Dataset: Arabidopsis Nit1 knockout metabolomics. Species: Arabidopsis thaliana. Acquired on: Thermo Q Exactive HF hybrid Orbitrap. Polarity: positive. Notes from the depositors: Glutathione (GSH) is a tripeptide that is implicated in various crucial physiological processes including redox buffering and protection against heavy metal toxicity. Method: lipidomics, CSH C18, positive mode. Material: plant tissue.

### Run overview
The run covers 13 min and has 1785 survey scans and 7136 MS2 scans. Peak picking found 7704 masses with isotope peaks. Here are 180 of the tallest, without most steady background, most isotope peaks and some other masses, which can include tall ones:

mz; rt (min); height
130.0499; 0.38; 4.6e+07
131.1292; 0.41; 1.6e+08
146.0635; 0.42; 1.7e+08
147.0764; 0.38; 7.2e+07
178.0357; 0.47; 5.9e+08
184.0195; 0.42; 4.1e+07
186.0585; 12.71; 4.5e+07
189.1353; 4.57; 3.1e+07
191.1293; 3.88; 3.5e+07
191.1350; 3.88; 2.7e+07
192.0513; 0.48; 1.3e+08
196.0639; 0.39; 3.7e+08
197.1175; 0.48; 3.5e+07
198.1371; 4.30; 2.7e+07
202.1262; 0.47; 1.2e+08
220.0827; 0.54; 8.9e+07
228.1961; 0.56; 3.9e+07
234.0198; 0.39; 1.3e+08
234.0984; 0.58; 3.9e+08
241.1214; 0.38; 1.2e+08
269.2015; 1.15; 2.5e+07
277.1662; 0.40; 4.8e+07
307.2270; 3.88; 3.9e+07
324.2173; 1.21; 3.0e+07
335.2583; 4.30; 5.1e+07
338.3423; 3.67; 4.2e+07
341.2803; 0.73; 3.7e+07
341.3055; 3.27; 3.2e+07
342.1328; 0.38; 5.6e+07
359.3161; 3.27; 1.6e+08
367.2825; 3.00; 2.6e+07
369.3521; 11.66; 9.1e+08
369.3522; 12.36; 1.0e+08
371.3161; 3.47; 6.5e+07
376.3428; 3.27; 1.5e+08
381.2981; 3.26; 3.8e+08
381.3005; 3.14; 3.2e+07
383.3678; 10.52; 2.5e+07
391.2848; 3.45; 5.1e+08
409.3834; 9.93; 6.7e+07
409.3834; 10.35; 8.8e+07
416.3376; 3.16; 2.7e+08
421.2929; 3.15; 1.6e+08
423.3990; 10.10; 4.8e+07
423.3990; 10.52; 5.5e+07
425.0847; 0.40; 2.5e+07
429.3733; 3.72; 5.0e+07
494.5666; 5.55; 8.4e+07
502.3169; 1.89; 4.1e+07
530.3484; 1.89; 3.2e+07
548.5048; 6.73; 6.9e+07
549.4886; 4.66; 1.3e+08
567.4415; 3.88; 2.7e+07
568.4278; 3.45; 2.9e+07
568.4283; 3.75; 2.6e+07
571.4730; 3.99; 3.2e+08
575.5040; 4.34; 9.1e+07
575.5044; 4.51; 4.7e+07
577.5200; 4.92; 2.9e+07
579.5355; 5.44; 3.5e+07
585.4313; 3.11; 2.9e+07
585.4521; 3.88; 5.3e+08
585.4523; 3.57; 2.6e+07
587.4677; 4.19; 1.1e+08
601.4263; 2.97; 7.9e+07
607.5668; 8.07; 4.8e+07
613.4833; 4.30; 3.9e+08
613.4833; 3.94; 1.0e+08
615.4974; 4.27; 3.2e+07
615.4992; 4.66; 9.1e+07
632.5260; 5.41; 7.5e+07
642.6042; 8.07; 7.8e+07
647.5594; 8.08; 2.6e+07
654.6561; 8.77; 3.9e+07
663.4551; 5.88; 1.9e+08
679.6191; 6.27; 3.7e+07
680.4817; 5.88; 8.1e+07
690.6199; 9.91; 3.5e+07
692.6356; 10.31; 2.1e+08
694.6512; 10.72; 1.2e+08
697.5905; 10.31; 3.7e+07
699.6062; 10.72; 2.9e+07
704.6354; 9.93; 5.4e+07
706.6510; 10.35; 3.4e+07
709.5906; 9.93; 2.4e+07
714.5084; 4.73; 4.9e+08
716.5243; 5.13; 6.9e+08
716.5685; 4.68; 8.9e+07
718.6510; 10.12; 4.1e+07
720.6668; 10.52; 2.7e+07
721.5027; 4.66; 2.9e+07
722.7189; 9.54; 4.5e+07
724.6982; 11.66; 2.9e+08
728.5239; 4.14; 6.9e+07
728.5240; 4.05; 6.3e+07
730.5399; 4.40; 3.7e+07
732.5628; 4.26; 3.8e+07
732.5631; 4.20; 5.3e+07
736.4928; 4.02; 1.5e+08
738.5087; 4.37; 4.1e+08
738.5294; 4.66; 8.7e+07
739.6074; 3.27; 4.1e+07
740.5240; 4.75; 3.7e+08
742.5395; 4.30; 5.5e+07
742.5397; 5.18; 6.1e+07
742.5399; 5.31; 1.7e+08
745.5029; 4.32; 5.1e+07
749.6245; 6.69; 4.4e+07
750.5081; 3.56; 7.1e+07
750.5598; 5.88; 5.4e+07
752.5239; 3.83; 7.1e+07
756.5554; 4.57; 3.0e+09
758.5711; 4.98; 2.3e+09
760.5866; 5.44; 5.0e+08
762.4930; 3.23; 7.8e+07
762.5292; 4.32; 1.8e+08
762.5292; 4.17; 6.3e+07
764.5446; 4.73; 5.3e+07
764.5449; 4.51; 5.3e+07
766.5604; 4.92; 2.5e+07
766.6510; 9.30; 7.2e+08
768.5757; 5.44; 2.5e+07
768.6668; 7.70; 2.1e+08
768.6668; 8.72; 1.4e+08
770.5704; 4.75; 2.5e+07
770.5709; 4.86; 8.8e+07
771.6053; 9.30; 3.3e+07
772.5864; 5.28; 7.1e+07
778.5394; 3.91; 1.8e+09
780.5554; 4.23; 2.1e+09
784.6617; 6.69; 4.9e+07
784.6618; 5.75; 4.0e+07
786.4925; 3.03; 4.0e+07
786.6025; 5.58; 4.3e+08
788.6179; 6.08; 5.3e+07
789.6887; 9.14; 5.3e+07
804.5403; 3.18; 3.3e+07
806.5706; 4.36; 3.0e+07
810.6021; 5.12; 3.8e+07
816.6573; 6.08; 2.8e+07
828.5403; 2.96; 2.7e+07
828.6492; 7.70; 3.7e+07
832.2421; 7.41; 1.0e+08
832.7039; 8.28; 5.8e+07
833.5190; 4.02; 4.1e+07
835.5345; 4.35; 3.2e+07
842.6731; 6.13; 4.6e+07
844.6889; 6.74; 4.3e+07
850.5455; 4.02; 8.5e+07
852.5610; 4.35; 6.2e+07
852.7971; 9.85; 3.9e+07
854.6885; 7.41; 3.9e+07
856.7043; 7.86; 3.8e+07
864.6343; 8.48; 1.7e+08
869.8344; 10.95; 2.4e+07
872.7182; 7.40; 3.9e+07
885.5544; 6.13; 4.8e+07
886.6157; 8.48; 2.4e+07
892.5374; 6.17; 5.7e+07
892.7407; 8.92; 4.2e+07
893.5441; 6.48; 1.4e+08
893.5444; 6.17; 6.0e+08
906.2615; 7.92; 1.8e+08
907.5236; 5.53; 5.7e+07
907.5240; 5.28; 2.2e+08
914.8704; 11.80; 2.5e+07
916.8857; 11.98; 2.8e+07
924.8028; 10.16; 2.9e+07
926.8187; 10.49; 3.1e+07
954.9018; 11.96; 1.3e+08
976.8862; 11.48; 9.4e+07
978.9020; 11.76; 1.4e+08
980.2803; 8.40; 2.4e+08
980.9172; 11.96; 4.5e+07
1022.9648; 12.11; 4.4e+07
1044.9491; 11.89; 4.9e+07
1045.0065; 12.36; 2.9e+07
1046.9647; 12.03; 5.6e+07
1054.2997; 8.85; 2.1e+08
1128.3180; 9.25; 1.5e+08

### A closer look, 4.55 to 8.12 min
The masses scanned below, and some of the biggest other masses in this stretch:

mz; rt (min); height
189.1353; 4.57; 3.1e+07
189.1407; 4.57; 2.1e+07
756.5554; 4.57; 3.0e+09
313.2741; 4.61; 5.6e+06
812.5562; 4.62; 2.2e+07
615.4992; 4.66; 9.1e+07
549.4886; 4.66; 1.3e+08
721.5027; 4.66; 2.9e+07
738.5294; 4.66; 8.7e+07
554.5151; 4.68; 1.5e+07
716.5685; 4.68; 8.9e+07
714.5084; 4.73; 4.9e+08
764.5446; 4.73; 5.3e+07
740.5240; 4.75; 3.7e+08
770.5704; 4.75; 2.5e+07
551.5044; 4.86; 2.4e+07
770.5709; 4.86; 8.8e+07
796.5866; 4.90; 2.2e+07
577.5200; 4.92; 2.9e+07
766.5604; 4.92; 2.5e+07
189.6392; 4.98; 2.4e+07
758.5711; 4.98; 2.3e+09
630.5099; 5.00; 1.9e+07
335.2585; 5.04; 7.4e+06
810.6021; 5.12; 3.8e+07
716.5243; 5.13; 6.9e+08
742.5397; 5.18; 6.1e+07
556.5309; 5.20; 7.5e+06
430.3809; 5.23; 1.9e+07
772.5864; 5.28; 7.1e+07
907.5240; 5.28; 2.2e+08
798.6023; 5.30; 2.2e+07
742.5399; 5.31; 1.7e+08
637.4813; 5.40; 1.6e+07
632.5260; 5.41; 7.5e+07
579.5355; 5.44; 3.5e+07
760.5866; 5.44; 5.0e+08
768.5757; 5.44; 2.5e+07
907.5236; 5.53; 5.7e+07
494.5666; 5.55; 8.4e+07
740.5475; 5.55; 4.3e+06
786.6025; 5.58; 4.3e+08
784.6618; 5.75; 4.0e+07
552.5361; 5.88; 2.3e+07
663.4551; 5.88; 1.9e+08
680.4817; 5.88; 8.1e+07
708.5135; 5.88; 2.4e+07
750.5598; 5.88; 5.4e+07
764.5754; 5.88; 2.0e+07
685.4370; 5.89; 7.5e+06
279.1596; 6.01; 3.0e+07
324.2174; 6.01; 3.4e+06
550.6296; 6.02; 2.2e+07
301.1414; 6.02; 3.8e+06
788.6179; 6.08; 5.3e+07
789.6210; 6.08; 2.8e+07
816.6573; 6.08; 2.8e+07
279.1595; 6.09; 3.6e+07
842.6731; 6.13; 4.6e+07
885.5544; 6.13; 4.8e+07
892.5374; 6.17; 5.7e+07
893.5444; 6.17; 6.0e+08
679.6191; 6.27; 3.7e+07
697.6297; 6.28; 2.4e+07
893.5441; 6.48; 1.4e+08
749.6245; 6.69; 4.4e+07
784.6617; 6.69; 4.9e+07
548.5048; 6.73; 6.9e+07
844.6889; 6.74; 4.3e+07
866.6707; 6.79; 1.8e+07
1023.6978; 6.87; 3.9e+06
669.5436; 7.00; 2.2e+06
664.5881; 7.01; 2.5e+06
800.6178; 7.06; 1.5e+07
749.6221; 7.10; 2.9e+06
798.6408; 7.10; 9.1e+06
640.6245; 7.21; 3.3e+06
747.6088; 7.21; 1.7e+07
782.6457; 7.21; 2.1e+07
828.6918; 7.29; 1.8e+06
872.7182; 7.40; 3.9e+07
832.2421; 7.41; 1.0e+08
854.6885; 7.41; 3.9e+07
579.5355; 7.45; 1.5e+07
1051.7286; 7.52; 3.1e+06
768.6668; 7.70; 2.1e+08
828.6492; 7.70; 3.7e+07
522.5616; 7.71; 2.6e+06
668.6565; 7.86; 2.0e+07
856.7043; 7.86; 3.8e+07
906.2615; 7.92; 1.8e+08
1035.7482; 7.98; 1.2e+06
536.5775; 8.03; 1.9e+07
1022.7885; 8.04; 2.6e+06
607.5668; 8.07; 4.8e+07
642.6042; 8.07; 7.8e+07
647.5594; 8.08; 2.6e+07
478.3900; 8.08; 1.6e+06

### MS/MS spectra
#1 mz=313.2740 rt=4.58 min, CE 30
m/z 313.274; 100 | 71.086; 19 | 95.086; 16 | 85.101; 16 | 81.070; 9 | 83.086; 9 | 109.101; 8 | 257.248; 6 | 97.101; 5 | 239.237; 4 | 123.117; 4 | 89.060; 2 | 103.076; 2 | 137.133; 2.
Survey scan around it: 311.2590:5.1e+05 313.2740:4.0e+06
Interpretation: Ion formula C19H37O3+; adduct and structure open. Class: Glycerolipids.
Peak formulas, by exact mass: m/z 71.086 C5H11+ | m/z 81.070 C6H9+ | m/z 83.086 C6H11+ | m/z 85.101 C6H13+ | m/z 95.086 C7H11+ | m/z 97.101 C7H13+ | m/z 103.076 C5H11O2+ | m/z 109.101 C8H13+ | m/z 123.117 C9H15+ | m/z 137.133 C10H17+ | m/z 239.237 C16H31O+ (loss of C3H6O2) | m/z 257.248 C16H33O2+ (loss of C3H4O) | m/z 313.274 C19H37O3+ (precursor)

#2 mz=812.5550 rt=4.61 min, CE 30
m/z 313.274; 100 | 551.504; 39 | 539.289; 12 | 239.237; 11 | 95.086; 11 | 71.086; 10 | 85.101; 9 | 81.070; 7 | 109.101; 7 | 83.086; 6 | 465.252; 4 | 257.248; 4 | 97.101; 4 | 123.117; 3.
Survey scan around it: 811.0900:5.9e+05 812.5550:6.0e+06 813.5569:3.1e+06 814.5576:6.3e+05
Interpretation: Fragments are those of a sulfoquinovosyldiacylglycerol. Mass fits SQDG 16:0_16:0, C41H78O12S, as [M+NH4]+.
Peak formulas, by exact mass: m/z 71.086 C5H11+ | m/z 81.070 C6H9+ | m/z 83.086 C6H11+ | m/z 85.101 C6H13+ | m/z 95.086 C7H11+ | m/z 109.101 C8H13+ | m/z 239.237 C16H31O+ | m/z 313.274 C19H37O3+ | m/z 465.252 C22H41O8S+ | m/z 539.289 C25H47O10S+ | m/z 551.504 C35H67O4+

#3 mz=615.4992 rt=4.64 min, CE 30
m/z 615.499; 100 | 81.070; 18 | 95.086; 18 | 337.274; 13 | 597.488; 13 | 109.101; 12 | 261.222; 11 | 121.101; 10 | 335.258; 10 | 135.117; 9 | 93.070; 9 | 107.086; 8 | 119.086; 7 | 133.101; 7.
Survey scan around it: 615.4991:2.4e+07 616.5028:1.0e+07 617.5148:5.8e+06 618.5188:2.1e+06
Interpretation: Ion formula C39H67O5+; adduct and structure open. Class: Glycerolipids.
Peak formulas, by exact mass: m/z 81.070 C6H9+ | m/z 93.070 C7H9+ | m/z 95.086 C7H11+ | m/z 107.086 C8H11+ | m/z 109.101 C8H13+ | m/z 119.086 C9H11+ | m/z 133.101 C10H13+ | m/z 261.222 C18H29O+ | m/z 335.258 C21H35O3+ | m/z 337.274 C21H37O3+ | m/z 597.488 C39H65O4+ (loss of H2O) | m/z 615.499 C39H67O5+ (precursor)

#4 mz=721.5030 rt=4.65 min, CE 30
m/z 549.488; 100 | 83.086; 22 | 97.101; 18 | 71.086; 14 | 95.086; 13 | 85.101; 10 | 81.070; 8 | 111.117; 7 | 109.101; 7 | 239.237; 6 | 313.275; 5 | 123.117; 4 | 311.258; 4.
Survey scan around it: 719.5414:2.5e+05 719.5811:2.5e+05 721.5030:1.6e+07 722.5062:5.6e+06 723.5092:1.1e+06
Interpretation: Ion C38H74O10P+, likely [M+H]+ of C38H73O10P; structure open. Class: Glycerophospholipids.
Peak formulas, by exact mass: m/z 71.086 C5H11+ | m/z 81.070 C6H9+ | m/z 83.086 C6H11+ | m/z 85.101 C6H13+ | m/z 95.086 C7H11+ | m/z 97.101 C7H13+ | m/z 109.101 C8H13+ | m/z 111.117 C8H15+ | m/z 239.237 C16H31O+ | m/z 313.275 C19H37O3+ | m/z 549.488 C35H65O4+

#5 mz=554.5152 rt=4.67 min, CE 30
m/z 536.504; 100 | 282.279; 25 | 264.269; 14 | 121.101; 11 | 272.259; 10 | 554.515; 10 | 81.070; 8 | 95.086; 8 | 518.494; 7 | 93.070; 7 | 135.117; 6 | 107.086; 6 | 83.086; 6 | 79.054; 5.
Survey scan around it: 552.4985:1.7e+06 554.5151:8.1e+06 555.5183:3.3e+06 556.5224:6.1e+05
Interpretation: Ion formula C34H68NO4+; adduct and structure open. Class: Sphingolipids.
Peak formulas, by exact mass: m/z 79.054 C6H7+ | m/z 81.070 C6H9+ | m/z 83.086 C6H11+ | m/z 93.070 C7H9+ | m/z 95.086 C7H11+ | m/z 107.086 C8H11+ | m/z 264.269 C18H34N+ | m/z 272.259 C16H34NO2+ | m/z 282.279 C18H36NO+ | m/z 518.494 C34H64NO2+ (loss of 2 H2O) | m/z 536.504 C34H66NO3+ (loss of H2O) | m/z 554.515 C34H68NO4+ (precursor)

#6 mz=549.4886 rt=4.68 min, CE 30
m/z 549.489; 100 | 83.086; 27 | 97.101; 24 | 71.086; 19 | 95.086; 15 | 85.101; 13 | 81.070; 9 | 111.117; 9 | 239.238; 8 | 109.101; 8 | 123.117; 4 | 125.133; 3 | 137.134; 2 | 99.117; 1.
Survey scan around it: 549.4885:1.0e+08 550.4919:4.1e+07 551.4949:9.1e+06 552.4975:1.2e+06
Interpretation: Ion formula C35H65O4+; adduct and structure open.
Peak formulas, by exact mass: m/z 71.086 C5H11+ | m/z 81.070 C6H9+ | m/z 83.086 C6H11+ | m/z 85.101 C6H13+ | m/z 95.086 C7H11+ | m/z 97.101 C7H13+ | m/z 109.101 C8H13+ | m/z 111.117 C8H15+ | m/z 123.117 C9H15+ | m/z 125.133 C9H17+ | m/z 137.134 C10H17+ | m/z 239.238 C16H31O+ | m/z 549.489 C35H65O4+ (precursor)

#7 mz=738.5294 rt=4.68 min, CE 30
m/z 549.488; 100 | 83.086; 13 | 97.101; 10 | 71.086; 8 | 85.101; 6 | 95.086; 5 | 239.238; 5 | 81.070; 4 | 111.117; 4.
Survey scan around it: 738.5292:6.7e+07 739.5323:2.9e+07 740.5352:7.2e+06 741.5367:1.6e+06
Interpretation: Comes out with scan 4, and the two masses fit one molecule, C38H73O10P, as [M+H]+ there and [M+NH4]+ here. Fragments are those of a phosphatidylglycerol (or its isomer BMP). Mass fits PG 32:1, C38H73O10P, as [M+NH4]+. Sum composition; the individual chains are not resolved.
Peak formulas, by exact mass: m/z 71.086 C5H11+ | m/z 81.070 C6H9+ | m/z 83.086 C6H11+ | m/z 85.101 C6H13+ | m/z 95.086 C7H11+ | m/z 97.101 C7H13+ | m/z 239.238 C16H31O+ | m/z 549.488 C35H65O4+

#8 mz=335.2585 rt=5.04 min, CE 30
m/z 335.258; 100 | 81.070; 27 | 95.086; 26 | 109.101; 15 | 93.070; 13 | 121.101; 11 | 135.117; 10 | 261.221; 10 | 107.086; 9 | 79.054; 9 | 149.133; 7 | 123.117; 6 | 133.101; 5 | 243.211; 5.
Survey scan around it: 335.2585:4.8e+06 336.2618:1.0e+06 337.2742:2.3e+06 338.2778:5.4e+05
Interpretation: A weak lead: MG 18:3, C21H36O4, [M+H-H2O]+.
Peak formulas, by exact mass: m/z 79.054 C6H7+ | m/z 81.070 C6H9+ | m/z 93.070 C7H9+ | m/z 95.086 C7H11+ | m/z 107.086 C8H11+ | m/z 109.101 C8H13+ | m/z 123.117 C9H15+ | m/z 133.101 C10H13+ | m/z 149.133 C11H17+ | m/z 243.211 C18H27+ (loss of C3H8O3) | m/z 261.221 C18H29O+ (loss of C3H6O2) | m/z 335.258 C21H35O3+ (precursor)

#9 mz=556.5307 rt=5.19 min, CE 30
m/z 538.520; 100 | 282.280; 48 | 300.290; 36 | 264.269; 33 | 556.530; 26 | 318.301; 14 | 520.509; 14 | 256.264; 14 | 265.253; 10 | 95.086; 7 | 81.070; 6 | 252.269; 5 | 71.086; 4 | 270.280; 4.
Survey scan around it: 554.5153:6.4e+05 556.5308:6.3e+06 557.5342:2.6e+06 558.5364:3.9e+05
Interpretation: Likely the lipid Cer 34:0;O3 (C34H69NO4, [M+H]+).
Peak formulas, by exact mass: m/z 71.086 C5H11+ | m/z 81.070 C6H9+ | m/z 95.086 C7H11+ | m/z 252.269 C17H34N+ | m/z 256.264 C16H34NO+ | m/z 264.269 C18H34N+ | m/z 265.253 C18H33O+ | m/z 270.280 C17H36NO+ | m/z 282.280 C18H36NO+ | m/z 300.290 C18H38NO2+ | m/z 318.301 C18H40NO3+ | m/z 520.509 C34H66NO2+ (loss of 2 H2O) | m/z 538.520 C34H68NO3+ (loss of H2O) | m/z 556.530 C34H70NO4+ (precursor)

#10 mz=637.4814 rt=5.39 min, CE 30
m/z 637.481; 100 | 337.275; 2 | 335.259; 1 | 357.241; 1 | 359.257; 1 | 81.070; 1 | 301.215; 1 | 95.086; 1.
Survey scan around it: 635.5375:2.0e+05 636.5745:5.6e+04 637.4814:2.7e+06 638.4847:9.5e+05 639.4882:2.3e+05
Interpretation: Ion formula C39H66NaO5+; adduct and structure open. Class: Glycerolipids.
Peak formulas, by exact mass: m/z 81.070 C6H9+ | m/z 95.086 C7H11+ | m/z 335.259 C21H35O3+ | m/z 357.241 C21H34NaO3+ | m/z 359.257 C21H36NaO3+ | m/z 637.481 C39H66NaO5+ (precursor)

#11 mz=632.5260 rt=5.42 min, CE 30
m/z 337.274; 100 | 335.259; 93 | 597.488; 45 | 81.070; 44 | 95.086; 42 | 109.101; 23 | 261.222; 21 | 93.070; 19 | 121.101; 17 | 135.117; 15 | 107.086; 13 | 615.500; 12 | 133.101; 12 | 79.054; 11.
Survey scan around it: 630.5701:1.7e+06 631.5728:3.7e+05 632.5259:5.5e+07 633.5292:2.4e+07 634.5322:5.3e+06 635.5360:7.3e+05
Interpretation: Lipid: DG 18:2_18:3 (C39H66O5, [M+NH4]+).
Peak formulas, by exact mass: m/z 79.054 C6H7+ | m/z 81.070 C6H9+ | m/z 93.070 C7H9+ | m/z 95.086 C7H11+ | m/z 107.086 C8H11+ | m/z 109.101 C8H13+ | m/z 133.101 C10H13+ | m/z 261.222 C18H29O+ | m/z 335.259 C21H35O3+ | m/z 337.274 C21H37O3+ | m/z 597.488 C39H65O4+ (loss of H2O + NH3) | m/z 615.500 C39H67O5+ (loss of NH3)

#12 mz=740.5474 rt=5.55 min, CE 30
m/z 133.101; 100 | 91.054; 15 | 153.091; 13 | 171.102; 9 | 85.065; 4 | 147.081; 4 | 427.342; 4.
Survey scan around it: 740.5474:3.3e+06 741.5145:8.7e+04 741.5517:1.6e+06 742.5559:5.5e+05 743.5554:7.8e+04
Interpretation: Tentative composition C45H74NO7+.
Peak formulas, by exact mass: m/z 85.065 C5H9O+ | m/z 91.054 C7H7+ | m/z 133.101 C10H13+ | m/z 153.091 C9H13O2+ | m/z 171.102 C9H15O3+

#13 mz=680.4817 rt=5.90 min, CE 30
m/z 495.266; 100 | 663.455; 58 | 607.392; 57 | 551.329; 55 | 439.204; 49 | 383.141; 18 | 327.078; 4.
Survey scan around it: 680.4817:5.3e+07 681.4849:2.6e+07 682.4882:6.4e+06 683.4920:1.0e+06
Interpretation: [M+NH4]+ of C42H63O4P, probably Tris(2,4-di-tert-butylphenyl)phosphate, CC(C)(C)c1ccc(OP(=O)(Oc2ccc(C(C)(C)C)cc2C(C)(C)C)Oc2ccc(C(C)(C)C)cc2C(C)(C)C)c(C(C)(C)C)c1. Class: Organic phosphoric acids and derivatives.
Peak formulas, by exact mass: m/z 327.078 C18H16O4P+ | m/z 383.141 C22H24O4P+ | m/z 439.204 C26H32O4P+ | m/z 495.266 C30H40O4P+ | m/z 551.329 C34H48O4P+ | m/z 607.392 C38H56O4P+ (loss of C4H11N) | m/z 663.455 C42H64O4P+ (loss of NH3)
Chance of each structure for C42H63O4P [M+NH4]+: 0.71 Tris(2,4-di-tert-butylphenyl)phosphate, CC(C)(C)c1ccc(OP(=O)(Oc2ccc(C(C)(C)C)cc2C(C)(C)C)Oc2ccc(C(C)(C)C)cc2C(C)(C)C)c(C(C)(C)C)c1 | 0.04 tris(3,5-ditert-butylphenyl) phosphate, CC(C)(C)c1cc(OP(=O)(Oc2cc(C(C)(C)C)cc(C(C)(C)C)c2)Oc2cc(C(C)(C)C)cc(C(C)(C)C)c2)cc(C(C)(C)C)c1 | 0.25 other

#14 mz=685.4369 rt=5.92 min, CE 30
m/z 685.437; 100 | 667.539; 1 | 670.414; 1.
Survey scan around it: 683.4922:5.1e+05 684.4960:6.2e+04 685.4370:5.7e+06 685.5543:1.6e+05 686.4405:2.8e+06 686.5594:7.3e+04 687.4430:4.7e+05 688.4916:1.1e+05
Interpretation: Elutes with scan 13, and together they fit one molecule, C42H63O4P, as [M+NH4]+ there and [M+Na]+ here. That would make the ion C42H63NaO4P+.

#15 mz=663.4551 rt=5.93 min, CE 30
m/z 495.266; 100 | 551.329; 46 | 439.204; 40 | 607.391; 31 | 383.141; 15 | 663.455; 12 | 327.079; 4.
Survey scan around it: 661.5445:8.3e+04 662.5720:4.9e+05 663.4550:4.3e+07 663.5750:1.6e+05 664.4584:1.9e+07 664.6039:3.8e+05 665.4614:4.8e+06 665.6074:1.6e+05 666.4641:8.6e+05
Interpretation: Comes out with scan 13, and together they fit one molecule, C42H63O4P, as [M+NH4]+ there and [M+H]+ here. C42H63O4P, seen as [M+H]+. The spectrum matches Tris(2,4-di-tert-butylphenyl)phosphate, CC(C)(C)c1ccc(OP(=O)(Oc2ccc(C(C)(C)C)cc2C(C)(C)C)Oc2ccc(C(C)(C)C)cc2C(C)(C)C)c(C(C)(C)C)c1 (MSI level 2). Stereochemistry is not determined. Compound class: Organic phosphoric acids and derivatives.
Peak formulas, by exact mass: m/z 383.141 C22H24O4P+ | m/z 439.204 C26H32O4P+ | m/z 495.266 C30H40O4P+ | m/z 551.329 C34H48O4P+ | m/z 607.391 C38H56O4P+ (loss of C4H8) | m/z 663.455 C42H64O4P+ (precursor)

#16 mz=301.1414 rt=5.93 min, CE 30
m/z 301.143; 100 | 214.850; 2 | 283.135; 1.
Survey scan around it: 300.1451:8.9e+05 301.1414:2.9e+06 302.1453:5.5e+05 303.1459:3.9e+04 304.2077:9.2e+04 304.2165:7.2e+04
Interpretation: Ion formula C16H22NaO4+; adduct and structure open. This ion alone may not settle the call.

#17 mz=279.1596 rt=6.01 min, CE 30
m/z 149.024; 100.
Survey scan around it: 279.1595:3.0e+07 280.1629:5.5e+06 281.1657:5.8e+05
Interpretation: [M+H]+ of C16H22O4; a weak lead is Dibutyl phthalate, CCCCOC(=O)c1ccccc1C(=O)OCCCC or something close to it. Class: Benzene and substituted derivatives.
Peak formulas, by exact mass: m/z 149.024 C8H5O3+
Chance of each structure for C16H22O4 [M+H]+: 0.48 Dibutyl phthalate, CCCCOC(=O)c1ccccc1C(=O)OCCCC | 0.07 Diisobutyl phthalate, CC(C)COC(=O)c1ccccc1C(=O)OCC(C)C | 0.06 Octyl hydrogen phthalate, CCCCCCCCOC(=O)c1ccccc1C(=O)O | 0.39 other

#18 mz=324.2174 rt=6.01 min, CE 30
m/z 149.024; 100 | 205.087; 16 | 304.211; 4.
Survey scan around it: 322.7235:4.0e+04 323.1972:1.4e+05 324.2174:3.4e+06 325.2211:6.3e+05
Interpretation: [M+NH4]+ of C18H26O4; a weak lead is Dipentyl phthalate, CCCCCOC(=O)c1ccccc1C(=O)OCCCCC or something close to it. Class: Benzene and substituted derivatives.
Peak formulas, by exact mass: m/z 149.024 C8H5O3+
Chance of each structure for C18H26O4 [M+NH4]+: 0.11 Dipentyl phthalate, CCCCCOC(=O)c1ccccc1C(=O)OCCCCC | 0.89 other

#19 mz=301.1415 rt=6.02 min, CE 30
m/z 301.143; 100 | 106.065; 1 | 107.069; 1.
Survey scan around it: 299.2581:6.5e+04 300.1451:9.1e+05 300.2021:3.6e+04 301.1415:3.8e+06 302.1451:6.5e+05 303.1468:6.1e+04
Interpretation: Ion formula C16H22NaO4+; adduct and structure open. This ion alone may not settle the call.

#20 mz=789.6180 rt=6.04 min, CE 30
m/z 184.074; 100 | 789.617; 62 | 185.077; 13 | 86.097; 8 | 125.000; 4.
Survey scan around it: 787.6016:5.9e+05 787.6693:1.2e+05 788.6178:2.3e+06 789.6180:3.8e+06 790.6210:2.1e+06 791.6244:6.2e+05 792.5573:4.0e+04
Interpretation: Likely the lipid PC 36:1 (C44H86NO8P, [M+H]+). The selected precursor is its M+1 isotope peak.

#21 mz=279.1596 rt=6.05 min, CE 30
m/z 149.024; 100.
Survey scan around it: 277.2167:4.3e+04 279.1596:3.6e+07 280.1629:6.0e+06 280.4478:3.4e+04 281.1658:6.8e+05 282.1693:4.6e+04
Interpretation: [M+H]+ of C16H22O4; a weak lead is Dibutyl phthalate, CCCCOC(=O)c1ccccc1C(=O)OCCCC or something close to it. Class: Benzene and substituted derivatives.
Peak formulas, by exact mass: m/z 149.024 C8H5O3+
Chance of each structure for C16H22O4 [M+H]+: 0.48 Dibutyl phthalate, CCCCOC(=O)c1ccccc1C(=O)OCCCC | 0.07 Diisobutyl phthalate, CC(C)COC(=O)c1ccccc1C(=O)OCC(C)C | 0.06 Octyl hydrogen phthalate, CCCCCCCCOC(=O)c1ccccc1C(=O)O | 0.39 other

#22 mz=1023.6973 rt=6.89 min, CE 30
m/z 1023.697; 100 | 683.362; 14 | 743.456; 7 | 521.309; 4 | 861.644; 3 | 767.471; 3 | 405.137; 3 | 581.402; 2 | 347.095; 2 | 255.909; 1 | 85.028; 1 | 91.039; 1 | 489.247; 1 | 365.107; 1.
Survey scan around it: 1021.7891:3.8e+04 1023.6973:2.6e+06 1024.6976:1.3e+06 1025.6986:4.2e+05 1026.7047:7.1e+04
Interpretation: Precursor loses C6H10O5 to 861.644. By mass alone: 91.039 C3H7O3+, 85.028 C4H5O2+. No confident formula. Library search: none.

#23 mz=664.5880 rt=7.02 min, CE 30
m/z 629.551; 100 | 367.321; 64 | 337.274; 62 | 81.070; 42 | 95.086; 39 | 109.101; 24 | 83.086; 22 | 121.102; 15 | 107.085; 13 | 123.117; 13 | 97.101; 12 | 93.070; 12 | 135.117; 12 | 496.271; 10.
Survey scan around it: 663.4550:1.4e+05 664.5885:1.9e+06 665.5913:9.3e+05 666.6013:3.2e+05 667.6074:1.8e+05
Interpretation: DG 18:2_20:1, C41H74O5, [M+NH4]+; diacylglycerol by its class-specific fragments.
Peak formulas, by exact mass: m/z 81.070 C6H9+ | m/z 83.086 C6H11+ | m/z 93.070 C7H9+ | m/z 95.086 C7H11+ | m/z 97.101 C7H13+ | m/z 107.085 C8H11+ | m/z 109.101 C8H13+ | m/z 123.117 C9H15+ | m/z 337.274 C21H37O3+ | m/z 367.321 C23H43O3+ | m/z 629.551 C41H73O4+ (loss of H2O + NH3)

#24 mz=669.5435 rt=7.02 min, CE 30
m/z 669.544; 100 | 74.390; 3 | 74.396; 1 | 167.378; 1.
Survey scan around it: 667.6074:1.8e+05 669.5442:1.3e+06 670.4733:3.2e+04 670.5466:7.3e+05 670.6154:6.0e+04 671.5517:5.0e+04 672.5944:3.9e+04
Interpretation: Comes out with scan 23, and the two masses fit one molecule, C41H74O5, as [M+NH4]+ there and [M+Na]+ here. The ion is then C41H74NaO5+.

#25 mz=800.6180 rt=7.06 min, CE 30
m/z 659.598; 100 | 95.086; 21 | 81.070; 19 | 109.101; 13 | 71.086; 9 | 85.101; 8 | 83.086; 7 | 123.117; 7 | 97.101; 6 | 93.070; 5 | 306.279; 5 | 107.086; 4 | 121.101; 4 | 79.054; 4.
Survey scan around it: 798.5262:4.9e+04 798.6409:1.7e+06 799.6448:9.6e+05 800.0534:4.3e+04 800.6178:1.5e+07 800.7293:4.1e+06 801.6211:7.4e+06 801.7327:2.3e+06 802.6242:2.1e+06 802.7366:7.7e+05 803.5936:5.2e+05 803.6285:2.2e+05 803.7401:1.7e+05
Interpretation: phosphatidylethanolamine; PE 40:2; C45H86NO8P; [M+H]+.
Peak formulas, by exact mass: m/z 71.086 C5H11+ | m/z 81.070 C6H9+ | m/z 83.086 C6H11+ | m/z 85.101 C6H13+ | m/z 93.070 C7H9+ | m/z 95.086 C7H11+ | m/z 97.101 C7H13+ | m/z 107.086 C8H11+ | m/z 109.101 C8H13+ | m/z 123.117 C9H15+ | m/z 306.279 C20H36NO+ | m/z 659.598 C43H79O4+

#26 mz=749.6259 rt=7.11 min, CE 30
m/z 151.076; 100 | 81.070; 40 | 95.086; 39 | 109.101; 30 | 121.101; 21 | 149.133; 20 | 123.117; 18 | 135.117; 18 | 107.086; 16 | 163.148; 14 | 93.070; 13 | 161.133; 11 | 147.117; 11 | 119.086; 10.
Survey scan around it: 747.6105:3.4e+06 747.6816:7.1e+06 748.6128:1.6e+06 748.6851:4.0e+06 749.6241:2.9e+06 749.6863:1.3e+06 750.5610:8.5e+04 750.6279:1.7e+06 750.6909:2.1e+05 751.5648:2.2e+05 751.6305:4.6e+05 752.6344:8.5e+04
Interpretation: Tentative composition C53H81O2+. Class: Prenol lipids.
Peak formulas, by exact mass: m/z 81.070 C6H9+ | m/z 93.070 C7H9+ | m/z 95.086 C7H11+ | m/z 107.086 C8H11+ | m/z 109.101 C8H13+ | m/z 119.086 C9H11+ | m/z 123.117 C9H15+ | m/z 147.117 C11H15+ | m/z 149.133 C11H17+ | m/z 151.076 C9H11O2+ | m/z 161.133 C12H17+ | m/z 163.148 C12H19+
Chance of each structure for C53H80O2 [M+H]+: 0.23 Plastoquinone, CC(C)=CCCC(C)=CCCC(C)=CCCC(C)=CCCC(C)=CCCC(C)=CCCC(C)=CCCC(C)=CCCC(C)=CCC1=CC(=O)C(C)=C(C)C1=O | 0.04 CC(C)=CCCC(C)=CCCC(C)=CCCC(C)=CCCC(C)=CCCC=C(C)CCC(C)=CCCC(C)=CCCC(C)=CCC1=CC(=O)C(C)=C(C)C1=O | 0.73 other

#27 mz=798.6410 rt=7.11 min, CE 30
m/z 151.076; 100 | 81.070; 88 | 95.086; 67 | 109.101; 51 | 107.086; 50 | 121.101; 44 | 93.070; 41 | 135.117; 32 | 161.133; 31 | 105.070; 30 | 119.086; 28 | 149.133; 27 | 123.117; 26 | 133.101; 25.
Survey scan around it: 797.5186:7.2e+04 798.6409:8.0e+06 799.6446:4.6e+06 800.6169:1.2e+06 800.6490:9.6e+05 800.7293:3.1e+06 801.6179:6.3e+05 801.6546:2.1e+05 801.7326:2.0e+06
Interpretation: By mass alone: 161.133 C12H17+, 151.076 C9H11O2+, 149.133 C11H17+, 133.101 C10H13+, 123.117 C9H15+, 119.086 C9H11+, 109.101 C8H13+, 107.086 C8H11+, 105.070 C8H9+, 95.086 C7H11+, 93.070 C7H9+, 81.070 C6H9+. No confident formula. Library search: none.

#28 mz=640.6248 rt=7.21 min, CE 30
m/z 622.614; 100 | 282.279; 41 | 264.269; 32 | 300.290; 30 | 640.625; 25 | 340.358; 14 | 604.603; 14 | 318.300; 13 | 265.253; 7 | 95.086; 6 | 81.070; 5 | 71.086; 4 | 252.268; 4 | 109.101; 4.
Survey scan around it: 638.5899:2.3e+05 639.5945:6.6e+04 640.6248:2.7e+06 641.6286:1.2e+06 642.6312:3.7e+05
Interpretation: Likely the lipid Cer 40:0;O3 (C40H81NO4, [M+H]+).
Peak formulas, by exact mass: m/z 71.086 C5H11+ | m/z 81.070 C6H9+ | m/z 95.086 C7H11+ | m/z 264.269 C18H34N+ | m/z 265.253 C18H33O+ | m/z 282.279 C18H36NO+ | m/z 300.290 C18H38NO2+ | m/z 318.300 C18H40NO3+ | m/z 340.358 C22H46NO+ | m/z 604.603 C40H78NO2+ (loss of 2 H2O) | m/z 622.614 C40H80NO3+ (loss of H2O) | m/z 640.625 C40H82NO4+ (precursor)

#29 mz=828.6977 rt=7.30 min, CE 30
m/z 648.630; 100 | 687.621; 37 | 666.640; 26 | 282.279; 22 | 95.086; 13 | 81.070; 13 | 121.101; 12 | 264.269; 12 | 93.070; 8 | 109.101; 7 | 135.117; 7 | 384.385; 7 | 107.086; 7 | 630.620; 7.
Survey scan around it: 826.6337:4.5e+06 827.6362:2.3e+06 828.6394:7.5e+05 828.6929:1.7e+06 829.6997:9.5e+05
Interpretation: By mass alone: 109.101 C8H13+, 107.086 C8H11+, 95.086 C7H11+, 93.070 C7H9+, 81.070 C6H9+. No confident formula. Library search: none.

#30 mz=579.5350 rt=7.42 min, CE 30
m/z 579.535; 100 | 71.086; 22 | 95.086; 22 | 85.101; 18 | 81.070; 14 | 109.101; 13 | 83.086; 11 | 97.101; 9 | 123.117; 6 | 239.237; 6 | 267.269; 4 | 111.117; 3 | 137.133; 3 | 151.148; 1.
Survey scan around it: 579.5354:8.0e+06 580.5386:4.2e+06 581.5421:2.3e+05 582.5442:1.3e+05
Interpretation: Ion C37H71O4+, likely [M+H-H2O]+ of C37H72O5; structure open. Class: Glycerolipids.
Peak formulas, by exact mass: m/z 71.086 C5H11+ | m/z 81.070 C6H9+ | m/z 83.086 C6H11+ | m/z 85.101 C6H13+ | m/z 95.086 C7H11+ | m/z 97.101 C7H13+ | m/z 109.101 C8H13+ | m/z 111.117 C8H15+ | m/z 123.117 C9H15+ | m/z 137.133 C10H17+ | m/z 151.148 C11H19+ | m/z 239.237 C16H31O+ | m/z 267.269 C18H35O+ | m/z 579.535 C37H71O4+ (precursor)

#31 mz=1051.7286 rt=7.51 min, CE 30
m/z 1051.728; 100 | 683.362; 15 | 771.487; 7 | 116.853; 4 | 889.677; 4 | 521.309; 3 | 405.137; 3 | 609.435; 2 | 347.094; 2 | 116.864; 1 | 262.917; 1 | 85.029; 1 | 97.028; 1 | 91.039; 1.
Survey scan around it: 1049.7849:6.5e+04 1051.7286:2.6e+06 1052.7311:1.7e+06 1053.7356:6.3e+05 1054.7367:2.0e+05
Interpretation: Precursor loses C6H10O5 to 889.677. By mass alone: 97.028 C5H5O2+, 91.039 C3H7O3+, 85.029 C4H5O2+. No confident formula. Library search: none.

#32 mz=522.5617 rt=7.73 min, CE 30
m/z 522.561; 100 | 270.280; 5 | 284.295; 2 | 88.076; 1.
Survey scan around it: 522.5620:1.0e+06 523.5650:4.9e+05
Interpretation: Tentative composition C35H72NO+.
Peak formulas, by exact mass: m/z 88.076 C4H10NO+ | m/z 270.280 C17H36NO+ | m/z 284.295 C18H38NO+ | m/z 522.561 C35H72NO+ (precursor)
Chance of each structure for C35H71NO [M+H]+: 0.22 N-octadecylheptadecanamide, CCCCCCCCCCCCCCCCCCNC(=O)CCCCCCCCCCCCCCCC | 0.78 other

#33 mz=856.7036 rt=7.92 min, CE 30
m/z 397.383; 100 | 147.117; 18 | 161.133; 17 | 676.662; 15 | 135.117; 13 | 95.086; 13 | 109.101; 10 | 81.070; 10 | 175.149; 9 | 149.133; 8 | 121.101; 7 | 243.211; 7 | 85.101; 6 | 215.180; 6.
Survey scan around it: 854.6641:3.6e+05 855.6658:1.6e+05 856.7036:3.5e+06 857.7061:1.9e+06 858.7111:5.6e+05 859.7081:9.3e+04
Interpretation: Ion C53H94NO7+, likely [M+NH4]+ of C53H90O7; structure open. Class: Steroids and steroid derivatives.
Peak formulas, by exact mass: m/z 81.070 C6H9+ | m/z 85.101 C6H13+ | m/z 95.086 C7H11+ | m/z 109.101 C8H13+ | m/z 147.117 C11H15+ | m/z 149.133 C11H17+ | m/z 161.133 C12H17+ | m/z 175.149 C13H19+ | m/z 215.180 C16H23+ | m/z 243.211 C18H27+ | m/z 397.383 C29H49+ | m/z 676.662 C44H86NO3+
Chance of each structure for C53H90O7 [M+NH4]+: 0.11 CCC=CCC=CCC=CCCCCCCCC(=O)OCC1OC(OC2CCC3(C)C(CCC4C3CCC3(C)C(C(C)CCC(CC)C(C)C)CCC43)C2)C(O)C(O)C1O (in silico) | 0.04 CCCCCCC=CCC=CCCCCCCCC(=O)OCC1OC(OC2CCC3(C)C(=CCC4C3CCC3(C)C(C(C)CCC(C)C(C)C)CCC43)C2)C(O)C(O)C1O | 0.04 CCCCCC=CCC=CCCCCCCCC(=O)OC1C(O)C(CO)OC(OC2CCC3(C)C(=CCC4C3CCC3(C)C(C(C)CCC(CC)C(C)C)CCC43)C2)C1O | 0.81 other

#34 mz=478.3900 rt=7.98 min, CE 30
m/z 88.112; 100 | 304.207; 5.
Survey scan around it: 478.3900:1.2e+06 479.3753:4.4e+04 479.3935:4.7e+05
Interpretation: Ion formula C29H52NO4+; adduct and structure open. Class: Steroids and steroid derivatives. A better scan would help confirm this.
Peak formulas, by exact mass: m/z 88.112 C5H14N+

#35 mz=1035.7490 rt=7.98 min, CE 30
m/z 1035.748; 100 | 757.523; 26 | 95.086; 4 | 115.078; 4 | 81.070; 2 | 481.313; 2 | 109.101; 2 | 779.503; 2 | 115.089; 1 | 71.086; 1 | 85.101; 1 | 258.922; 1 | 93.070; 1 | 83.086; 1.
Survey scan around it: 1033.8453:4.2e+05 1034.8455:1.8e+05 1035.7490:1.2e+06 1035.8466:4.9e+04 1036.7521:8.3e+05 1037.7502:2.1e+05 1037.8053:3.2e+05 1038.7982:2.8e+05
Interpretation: By mass alone: 109.101 C8H13+, 95.086 C7H11+, 85.101 C6H13+, 81.070 C6H9+, 71.086 C5H11+. No confident formula. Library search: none.

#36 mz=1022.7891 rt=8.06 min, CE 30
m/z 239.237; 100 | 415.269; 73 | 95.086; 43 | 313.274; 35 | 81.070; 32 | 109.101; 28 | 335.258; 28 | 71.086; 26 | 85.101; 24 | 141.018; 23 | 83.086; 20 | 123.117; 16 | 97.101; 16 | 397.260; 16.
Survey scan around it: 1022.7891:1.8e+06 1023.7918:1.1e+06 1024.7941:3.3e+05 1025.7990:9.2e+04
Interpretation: By mass alone: 141.018 C6H5O4+, 123.117 C9H15+, 109.101 C8H13+, 97.101 C7H13+, 95.086 C7H11+, 85.101 C6H13+, 83.086 C6H11+, 81.070 C6H9+, 71.086 C5H11+. No confident formula. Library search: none.

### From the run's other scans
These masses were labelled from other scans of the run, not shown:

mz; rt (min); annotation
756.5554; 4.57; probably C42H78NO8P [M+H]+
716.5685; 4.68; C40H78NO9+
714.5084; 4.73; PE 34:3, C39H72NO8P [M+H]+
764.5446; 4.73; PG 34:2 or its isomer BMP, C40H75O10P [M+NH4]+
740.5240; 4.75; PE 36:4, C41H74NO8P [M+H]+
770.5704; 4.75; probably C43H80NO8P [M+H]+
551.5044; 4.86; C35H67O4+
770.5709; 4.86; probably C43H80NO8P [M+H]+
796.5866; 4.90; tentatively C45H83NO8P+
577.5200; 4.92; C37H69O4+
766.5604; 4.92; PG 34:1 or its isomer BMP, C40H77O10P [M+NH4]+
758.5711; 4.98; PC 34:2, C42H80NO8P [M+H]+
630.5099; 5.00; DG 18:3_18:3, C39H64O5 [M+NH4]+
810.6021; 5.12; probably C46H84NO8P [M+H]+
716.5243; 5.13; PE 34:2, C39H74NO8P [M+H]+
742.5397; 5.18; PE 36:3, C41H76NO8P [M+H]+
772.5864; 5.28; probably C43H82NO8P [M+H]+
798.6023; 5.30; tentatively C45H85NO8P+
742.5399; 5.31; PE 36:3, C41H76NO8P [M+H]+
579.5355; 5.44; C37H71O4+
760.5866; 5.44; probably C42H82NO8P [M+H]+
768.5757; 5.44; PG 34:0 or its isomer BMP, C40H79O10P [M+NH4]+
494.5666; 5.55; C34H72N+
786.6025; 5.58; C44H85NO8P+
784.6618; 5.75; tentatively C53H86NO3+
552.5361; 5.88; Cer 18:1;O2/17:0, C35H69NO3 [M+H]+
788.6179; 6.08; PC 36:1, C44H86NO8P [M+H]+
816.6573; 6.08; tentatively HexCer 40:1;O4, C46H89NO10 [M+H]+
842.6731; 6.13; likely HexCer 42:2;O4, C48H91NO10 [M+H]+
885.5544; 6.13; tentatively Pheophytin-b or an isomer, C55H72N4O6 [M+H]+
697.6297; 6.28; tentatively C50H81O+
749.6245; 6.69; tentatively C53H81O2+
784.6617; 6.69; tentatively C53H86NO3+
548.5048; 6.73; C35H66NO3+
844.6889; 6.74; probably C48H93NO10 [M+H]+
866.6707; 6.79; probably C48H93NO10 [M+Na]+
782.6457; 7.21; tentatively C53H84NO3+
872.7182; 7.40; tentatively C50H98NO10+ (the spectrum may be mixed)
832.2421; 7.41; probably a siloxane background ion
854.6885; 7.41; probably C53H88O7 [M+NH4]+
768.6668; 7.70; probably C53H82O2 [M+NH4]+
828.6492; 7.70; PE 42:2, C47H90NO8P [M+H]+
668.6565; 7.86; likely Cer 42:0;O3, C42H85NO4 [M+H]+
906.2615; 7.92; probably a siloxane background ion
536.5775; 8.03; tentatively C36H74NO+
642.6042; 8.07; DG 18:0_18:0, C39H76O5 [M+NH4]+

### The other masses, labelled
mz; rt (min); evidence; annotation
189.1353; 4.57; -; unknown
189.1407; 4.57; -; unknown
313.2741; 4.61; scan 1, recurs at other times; C19H37O3+ (perhaps background, or a peak's tail)
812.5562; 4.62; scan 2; SQDG 16:0_16:0, C41H78O12S [M+NH4]+
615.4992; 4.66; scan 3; C39H67O5+
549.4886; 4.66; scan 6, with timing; C35H65O4+, probably an in-source fragment of the molecule that gives 738.5294 (PG 32:1 or its isomer BMP)
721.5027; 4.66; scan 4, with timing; probably [M+H]+ of the molecule that gives 738.5294 (PG 32:1 or its isomer BMP)
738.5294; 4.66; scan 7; PG 32:1 or its isomer BMP, C38H73O10P [M+NH4]+
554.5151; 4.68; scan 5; C34H68NO4+
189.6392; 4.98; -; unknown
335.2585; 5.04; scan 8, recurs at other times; tentatively MG 18:3, C21H36O4 [M+H-H2O]+ (perhaps background, or a peak's tail)
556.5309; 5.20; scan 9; likely Cer 34:0;O3, C34H69NO4 [M+H]+
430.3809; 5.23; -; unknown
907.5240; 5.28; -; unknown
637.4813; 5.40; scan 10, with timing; probably [M+Na]+ of the molecule that gives 632.5260 (DG 18:2_18:3)
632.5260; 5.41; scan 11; DG 18:2_18:3, C39H66O5 [M+NH4]+
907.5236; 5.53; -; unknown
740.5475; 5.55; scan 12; tentatively C45H74NO7+
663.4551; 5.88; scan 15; putatively Tris(2,4-di-tert-butylphenyl)phosphate, C42H63O4P [M+H]+, usually a lab contaminant
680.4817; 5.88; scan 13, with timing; probably [M+NH4]+ of the molecule that gives 663.4551 (putatively Tris(2,4-di-tert-butylphenyl)phosphate), usually a lab contaminant
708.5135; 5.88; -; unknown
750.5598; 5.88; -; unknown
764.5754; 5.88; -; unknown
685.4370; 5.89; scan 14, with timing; probably [M+Na]+ of the molecule that gives 663.4551 (putatively Tris(2,4-di-tert-butylphenyl)phosphate), usually a lab contaminant
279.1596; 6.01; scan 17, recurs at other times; tentatively Dibutyl phthalate or an isomer, C16H22O4 [M+H]+, usually a lab contaminant (perhaps background, or a peak's tail)
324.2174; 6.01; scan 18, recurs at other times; tentatively Dipentyl phthalate or an isomer, C18H26O4 [M+NH4]+, usually a lab contaminant (perhaps background, or a peak's tail)
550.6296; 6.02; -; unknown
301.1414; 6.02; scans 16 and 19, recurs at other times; probably C16H22NaO4+ (perhaps background, or a peak's tail)
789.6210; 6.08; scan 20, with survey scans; probably an isotope peak of 788.6179
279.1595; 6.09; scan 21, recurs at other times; tentatively Dibutyl phthalate or an isomer, C16H22O4 [M+H]+, usually a lab contaminant (perhaps background, or a peak's tail)
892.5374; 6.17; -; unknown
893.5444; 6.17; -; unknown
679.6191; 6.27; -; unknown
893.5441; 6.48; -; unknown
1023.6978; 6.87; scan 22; unknown
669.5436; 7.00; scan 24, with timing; probably [M+Na]+ of the molecule that gives 664.5881 (DG 18:2_20:1)
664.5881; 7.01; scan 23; DG 18:2_20:1, C41H74O5 [M+NH4]+
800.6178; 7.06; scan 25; PE 40:2, C45H86NO8P [M+H]+
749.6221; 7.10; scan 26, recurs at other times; tentatively C53H81O2+ (perhaps background, or a peak's tail)
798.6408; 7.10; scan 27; unknown
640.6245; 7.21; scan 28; likely Cer 40:0;O3, C40H81NO4 [M+H]+
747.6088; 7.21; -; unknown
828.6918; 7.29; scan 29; unknown
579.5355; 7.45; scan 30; probably C37H72O5 [M+H-H2O]+
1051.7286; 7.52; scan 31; unknown
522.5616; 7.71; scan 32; tentatively C35H72NO+
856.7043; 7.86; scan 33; probably C53H90O7 [M+NH4]+
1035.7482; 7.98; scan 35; unknown
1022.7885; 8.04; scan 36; unknown
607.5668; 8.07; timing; probably [M+H-H2O]+ of the molecule that gives 642.6042 (DG 18:0_18:0)
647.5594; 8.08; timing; probably [M+Na]+ of the molecule that gives 642.6042 (DG 18:0_18:0)
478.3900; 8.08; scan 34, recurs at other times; probably C29H52NO4+ (perhaps background, or a peak's tail)

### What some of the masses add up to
- At 4.66 min, 3 masses probably come from one molecule, PG 32:1 or its isomer BMP (C38H73O10P): 738.5294 [M+NH4]+, 721.5027 [M+H]+ and 549.4886 fragment.
- At 5.41 min, 2 masses probably come from one molecule, DG 18:2_18:3 (C39H66O5): 632.5260 [M+NH4]+ and 637.4813 [M+Na]+.
- At 5.88 min, 3 masses probably come from one molecule, putatively Tris(2,4-di-tert-butylphenyl)phosphate (C42H63O4P), usually a lab contaminant: 663.4551 [M+H]+, 685.4370 [M+Na]+ and 680.4817 [M+NH4]+.
- At 7.01 min, 2 masses probably come from one molecule, DG 18:2_20:1 (C41H74O5): 664.5881 [M+NH4]+ and 669.5436 [M+Na]+.
- At 8.07 min, 3 masses probably come from one molecule, DG 18:0_18:0 (C39H76O5): 642.6042 [M+NH4]+, 647.5594 [M+Na]+ and 607.5668 [M+H-H2O]+.